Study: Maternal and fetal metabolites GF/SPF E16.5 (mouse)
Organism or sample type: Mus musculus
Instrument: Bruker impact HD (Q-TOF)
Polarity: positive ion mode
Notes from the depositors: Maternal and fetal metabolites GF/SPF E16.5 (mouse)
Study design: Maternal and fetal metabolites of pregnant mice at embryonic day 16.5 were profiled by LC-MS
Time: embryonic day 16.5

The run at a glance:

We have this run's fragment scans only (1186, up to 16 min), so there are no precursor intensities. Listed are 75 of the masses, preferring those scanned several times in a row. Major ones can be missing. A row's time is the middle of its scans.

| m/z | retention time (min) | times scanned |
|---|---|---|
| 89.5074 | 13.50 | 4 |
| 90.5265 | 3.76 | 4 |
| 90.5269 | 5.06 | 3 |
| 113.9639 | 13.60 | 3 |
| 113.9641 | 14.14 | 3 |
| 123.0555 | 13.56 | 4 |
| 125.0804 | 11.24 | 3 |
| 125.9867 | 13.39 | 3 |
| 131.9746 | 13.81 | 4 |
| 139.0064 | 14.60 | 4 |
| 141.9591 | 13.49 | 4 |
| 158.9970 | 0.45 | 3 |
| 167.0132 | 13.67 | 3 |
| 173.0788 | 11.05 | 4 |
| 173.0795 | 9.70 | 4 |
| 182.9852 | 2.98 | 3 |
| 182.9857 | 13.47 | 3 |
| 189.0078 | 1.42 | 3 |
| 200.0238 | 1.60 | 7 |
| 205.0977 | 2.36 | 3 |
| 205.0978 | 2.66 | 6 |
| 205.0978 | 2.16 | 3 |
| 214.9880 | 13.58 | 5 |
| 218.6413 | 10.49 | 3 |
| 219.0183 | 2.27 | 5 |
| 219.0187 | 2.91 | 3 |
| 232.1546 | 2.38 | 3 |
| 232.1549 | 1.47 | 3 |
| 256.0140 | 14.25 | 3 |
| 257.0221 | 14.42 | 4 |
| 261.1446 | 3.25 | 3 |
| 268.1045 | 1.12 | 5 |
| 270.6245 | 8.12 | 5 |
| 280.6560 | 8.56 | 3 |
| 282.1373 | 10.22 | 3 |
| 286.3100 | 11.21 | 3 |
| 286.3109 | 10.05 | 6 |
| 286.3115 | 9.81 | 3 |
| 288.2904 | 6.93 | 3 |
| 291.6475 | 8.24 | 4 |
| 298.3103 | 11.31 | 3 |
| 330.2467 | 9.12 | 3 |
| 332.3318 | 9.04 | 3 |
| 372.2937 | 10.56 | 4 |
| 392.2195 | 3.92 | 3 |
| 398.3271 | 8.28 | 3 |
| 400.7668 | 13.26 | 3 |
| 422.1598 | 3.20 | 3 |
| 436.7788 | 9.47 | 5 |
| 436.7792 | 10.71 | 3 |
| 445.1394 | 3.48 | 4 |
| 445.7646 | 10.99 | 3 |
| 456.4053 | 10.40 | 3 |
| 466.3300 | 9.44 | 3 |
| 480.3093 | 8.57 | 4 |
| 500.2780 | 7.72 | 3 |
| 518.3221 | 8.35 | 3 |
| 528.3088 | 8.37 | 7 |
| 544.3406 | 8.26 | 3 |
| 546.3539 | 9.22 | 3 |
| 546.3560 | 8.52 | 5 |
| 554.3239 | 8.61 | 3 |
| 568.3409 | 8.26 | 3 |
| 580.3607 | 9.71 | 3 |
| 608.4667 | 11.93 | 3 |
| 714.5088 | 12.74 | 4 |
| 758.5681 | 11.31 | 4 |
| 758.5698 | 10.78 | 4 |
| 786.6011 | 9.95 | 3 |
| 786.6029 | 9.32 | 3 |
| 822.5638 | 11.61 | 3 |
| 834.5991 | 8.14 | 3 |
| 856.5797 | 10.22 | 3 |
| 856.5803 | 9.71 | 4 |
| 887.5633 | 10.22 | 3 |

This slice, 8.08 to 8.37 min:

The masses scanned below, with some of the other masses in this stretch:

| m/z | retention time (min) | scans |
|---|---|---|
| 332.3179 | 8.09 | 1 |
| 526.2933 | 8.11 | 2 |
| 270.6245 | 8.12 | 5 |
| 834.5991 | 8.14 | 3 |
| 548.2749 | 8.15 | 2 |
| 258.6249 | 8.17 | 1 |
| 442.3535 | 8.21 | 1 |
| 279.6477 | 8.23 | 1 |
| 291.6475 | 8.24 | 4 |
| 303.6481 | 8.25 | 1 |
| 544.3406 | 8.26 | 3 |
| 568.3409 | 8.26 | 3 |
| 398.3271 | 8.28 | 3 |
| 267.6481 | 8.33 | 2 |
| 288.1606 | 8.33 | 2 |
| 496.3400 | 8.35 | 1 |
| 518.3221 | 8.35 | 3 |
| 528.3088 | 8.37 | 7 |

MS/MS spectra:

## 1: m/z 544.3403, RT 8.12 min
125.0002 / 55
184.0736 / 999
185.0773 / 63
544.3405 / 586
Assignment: Ion C28H51NO7P+, likely [M+H]+ of C28H50NO7P; structure open.
Peaks:
  125.0002 C2H6O4P+
  184.0736 C5H15NO4P+
  544.3405 precursor

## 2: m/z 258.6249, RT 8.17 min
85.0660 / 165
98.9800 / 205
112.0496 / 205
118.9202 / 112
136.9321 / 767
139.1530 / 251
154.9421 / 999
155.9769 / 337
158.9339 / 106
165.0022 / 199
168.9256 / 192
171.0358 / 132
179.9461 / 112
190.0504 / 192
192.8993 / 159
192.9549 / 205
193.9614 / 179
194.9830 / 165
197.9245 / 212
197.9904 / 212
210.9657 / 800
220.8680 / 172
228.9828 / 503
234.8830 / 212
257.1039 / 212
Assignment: Likely inorganic or metal-containing ion.

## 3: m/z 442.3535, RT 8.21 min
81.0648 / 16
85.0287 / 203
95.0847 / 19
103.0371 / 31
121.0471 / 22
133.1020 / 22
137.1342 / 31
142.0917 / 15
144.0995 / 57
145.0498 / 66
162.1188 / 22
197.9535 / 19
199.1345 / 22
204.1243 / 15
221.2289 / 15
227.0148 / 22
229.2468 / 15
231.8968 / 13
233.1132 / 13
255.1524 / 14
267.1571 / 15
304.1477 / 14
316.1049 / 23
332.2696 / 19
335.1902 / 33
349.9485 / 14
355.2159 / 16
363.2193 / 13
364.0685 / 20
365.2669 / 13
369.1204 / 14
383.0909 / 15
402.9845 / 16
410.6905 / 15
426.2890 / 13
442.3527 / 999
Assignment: Ion formula probably C25H48NO5+.
Peaks:
  85.0287 C4H5O2+
  133.1020 C10H13+
  145.0498 C6H9O4+
  199.1345 C11H19O3+
  204.1243 C9H18NO4+
  442.3527 precursor

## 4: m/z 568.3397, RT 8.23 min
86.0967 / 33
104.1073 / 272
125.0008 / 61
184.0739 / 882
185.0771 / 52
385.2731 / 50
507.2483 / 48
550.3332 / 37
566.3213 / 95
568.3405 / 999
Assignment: lysophosphatidylcholine; LPC 22:6; C30H50NO7P; [M+H]+.
Peaks:
  104.1073 C5H14NO+
  125.0008 C2H6O4P+
  184.0739 C5H15NO4P+
  385.2731 C18H42O6P+ (C12H9NO lost)
  568.3405 precursor

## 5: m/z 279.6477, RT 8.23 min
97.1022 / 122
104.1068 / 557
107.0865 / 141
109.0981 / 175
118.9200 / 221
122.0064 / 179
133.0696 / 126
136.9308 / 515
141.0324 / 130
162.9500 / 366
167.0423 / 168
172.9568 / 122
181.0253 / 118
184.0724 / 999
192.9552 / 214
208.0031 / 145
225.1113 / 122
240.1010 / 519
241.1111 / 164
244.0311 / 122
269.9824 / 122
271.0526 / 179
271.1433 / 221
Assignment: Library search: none. No formula scored well.

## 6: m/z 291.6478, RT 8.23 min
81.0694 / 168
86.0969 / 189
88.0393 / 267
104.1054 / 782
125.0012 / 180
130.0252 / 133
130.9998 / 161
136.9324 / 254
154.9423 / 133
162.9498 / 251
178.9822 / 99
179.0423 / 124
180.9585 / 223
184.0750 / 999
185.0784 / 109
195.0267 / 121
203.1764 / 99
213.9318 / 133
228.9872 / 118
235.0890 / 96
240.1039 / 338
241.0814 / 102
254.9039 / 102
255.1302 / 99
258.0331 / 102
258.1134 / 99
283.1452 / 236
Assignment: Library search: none. No formula scored well.

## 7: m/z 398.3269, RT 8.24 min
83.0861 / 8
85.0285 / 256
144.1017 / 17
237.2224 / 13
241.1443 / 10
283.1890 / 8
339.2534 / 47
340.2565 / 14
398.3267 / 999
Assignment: Lipid: CAR 16:1 (C23H43NO4, [M+H]+). Double-bond position and branching are not determined.
Peaks:
  85.0285 C4H5O2+
  144.1017 C7H14NO2+
  237.2224 C16H29O+ (C7H15NO3 lost)
  241.1443 C13H21O4+ (C10H23N lost)
  339.2534 C20H35O4+ (C3H9N lost)
  398.3267 precursor

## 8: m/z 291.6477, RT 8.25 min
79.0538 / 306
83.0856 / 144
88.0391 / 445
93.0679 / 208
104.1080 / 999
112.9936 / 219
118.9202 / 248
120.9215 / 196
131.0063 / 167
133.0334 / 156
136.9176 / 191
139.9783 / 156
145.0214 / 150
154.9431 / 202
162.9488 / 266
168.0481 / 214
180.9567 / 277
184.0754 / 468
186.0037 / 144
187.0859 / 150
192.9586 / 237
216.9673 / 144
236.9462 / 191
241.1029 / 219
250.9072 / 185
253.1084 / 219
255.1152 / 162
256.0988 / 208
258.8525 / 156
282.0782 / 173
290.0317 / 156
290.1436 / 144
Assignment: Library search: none. No formula scored well.

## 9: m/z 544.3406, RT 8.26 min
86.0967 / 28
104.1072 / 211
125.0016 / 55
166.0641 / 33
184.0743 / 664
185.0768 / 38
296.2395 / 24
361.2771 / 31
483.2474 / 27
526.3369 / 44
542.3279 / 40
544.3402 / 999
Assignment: Fragments are those of a lysophosphatidylcholine. Mass fits LPC 20:4, C28H50NO7P, as [M+H]+. The chain is known only by its carbons and double bonds.
Peaks:
  86.0967 C5H12N+
  104.1072 C5H14NO+
  166.0641 C5H13NO3P+
  184.0743 C5H15NO4P+
  544.3402 precursor

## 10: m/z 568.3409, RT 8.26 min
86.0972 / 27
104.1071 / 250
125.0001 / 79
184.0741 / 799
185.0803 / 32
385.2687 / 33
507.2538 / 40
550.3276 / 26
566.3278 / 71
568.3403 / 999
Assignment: LPC 22:6, C30H50NO7P, [M+H]+; lysophosphatidylcholine by its class-specific fragments.
Peaks:
  104.1071 C5H14NO+
  125.0001 C2H6O4P+
  184.0741 C5H15NO4P+
  568.3403 precursor

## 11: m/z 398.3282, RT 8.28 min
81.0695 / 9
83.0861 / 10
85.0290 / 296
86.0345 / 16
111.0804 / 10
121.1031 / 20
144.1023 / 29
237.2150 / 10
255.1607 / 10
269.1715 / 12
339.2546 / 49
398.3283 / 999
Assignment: Lipid: CAR 16:1 (C23H43NO4, [M+H]+).
Peaks:
  85.0290 C4H5O2+
  144.1023 C7H14NO2+
  339.2546 C20H35O4+ (C3H9N lost)
  398.3283 precursor

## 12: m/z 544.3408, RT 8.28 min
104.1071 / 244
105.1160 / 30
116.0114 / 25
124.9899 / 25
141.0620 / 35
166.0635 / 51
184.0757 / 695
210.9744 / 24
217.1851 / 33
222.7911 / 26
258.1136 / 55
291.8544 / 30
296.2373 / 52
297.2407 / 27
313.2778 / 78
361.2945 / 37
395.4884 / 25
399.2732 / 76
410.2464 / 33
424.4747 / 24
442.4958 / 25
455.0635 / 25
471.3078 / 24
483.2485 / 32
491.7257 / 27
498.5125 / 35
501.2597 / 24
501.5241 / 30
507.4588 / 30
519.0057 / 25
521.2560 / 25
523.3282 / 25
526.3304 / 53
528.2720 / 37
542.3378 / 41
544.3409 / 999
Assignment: Likely the lipid LPC 20:4 (C28H50NO7P, [M+H]+).
Peaks:
  104.1071 C5H14NO+
  166.0635 C5H13NO3P+
  184.0757 C12H10NO+
  258.1136 C15H16NO3+
  296.2373 C21H30N+
  313.2778 C22H35N+•
  410.2464 C22H37NO4P+ (C6H14O3 lost)
  526.3304 C28H49NO6P+ (H2O lost)

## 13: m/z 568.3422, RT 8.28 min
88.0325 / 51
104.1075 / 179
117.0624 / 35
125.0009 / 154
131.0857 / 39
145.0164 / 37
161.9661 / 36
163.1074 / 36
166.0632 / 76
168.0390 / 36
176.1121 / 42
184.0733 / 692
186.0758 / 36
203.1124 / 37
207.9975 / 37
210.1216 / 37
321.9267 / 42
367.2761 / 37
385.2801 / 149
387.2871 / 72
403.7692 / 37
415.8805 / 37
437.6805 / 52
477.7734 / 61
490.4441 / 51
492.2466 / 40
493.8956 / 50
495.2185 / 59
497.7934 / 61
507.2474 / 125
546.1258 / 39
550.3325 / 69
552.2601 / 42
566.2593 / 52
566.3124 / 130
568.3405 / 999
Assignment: Level 3: LPC 22:6 | C30H50NO7P | [M+H]+.
Peaks:
  104.1075 C5H14NO+
  125.0009 C2H6O4P+
  131.0857 C10H11+
  166.0632 C5H13NO3P+
  184.0733 C5H15NO4P+
  550.3325 C30H49NO6P+ (H2O lost)
  568.3405 precursor

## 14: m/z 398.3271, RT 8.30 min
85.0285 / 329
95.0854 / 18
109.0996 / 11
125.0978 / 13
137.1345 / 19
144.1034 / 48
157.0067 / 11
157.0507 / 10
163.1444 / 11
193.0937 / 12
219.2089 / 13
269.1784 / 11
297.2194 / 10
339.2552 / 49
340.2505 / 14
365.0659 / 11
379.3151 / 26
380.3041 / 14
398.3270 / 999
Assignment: Level 3: CAR 16:1 | C23H43NO4 | [M+H]+.
Peaks:
  85.0285 C4H5O2+
  95.0854 C7H11+
  339.2552 C20H35O4+ (C3H9N lost)
  340.2505 C19H34NO4+ (C4H10 lost)
  398.3270 precursor

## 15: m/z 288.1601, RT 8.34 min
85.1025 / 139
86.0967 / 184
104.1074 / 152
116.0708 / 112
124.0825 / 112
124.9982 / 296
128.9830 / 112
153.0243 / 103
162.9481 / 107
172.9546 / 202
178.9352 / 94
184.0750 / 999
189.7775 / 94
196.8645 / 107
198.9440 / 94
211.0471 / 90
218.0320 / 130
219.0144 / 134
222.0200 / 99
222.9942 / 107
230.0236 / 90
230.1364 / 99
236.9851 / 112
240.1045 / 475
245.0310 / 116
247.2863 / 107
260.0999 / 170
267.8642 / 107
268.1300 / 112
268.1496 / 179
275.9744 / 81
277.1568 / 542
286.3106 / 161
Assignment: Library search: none. No formula scored well.

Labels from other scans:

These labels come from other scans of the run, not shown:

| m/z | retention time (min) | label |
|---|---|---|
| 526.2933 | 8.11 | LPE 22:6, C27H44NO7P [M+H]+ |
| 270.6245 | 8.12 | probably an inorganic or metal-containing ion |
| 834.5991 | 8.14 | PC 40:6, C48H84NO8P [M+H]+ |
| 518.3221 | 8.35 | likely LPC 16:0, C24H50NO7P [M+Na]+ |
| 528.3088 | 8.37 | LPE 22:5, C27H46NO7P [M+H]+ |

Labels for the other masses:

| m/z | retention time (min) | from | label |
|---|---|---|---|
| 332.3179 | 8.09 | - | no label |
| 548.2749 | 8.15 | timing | probably [M+Na]+ of the molecule that gives 526.2933 (LPE 22:6) |
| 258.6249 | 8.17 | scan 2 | probably an inorganic or metal-containing ion |
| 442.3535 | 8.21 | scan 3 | tentatively C25H48NO5+ |
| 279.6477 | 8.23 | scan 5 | no label |
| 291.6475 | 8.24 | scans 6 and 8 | no label |
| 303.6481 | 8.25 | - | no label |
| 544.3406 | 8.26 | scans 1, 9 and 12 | LPC 20:4, C28H50NO7P [M+H]+ |
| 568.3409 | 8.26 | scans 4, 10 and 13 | LPC 22:6, C30H50NO7P [M+H]+ |
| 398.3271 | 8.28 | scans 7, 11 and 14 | CAR 16:1, C23H43NO4 [M+H]+ |
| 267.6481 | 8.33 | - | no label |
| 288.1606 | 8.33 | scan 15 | no label |
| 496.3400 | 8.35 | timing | probably [M+H]+ of the molecule that gives 518.3221 (likely LPC 16:0) |

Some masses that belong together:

- At 8.11 min, 2 masses probably come from one molecule, LPE 22:6 (C27H44NO7P): 526.2933 [M+H]+ and 548.2749 [M+Na]+.
- At 8.35 min, 2 masses probably come from one molecule, likely LPC 16:0 (C24H50NO7P): 518.3221 [M+Na]+ and 496.3400 [M+H]+.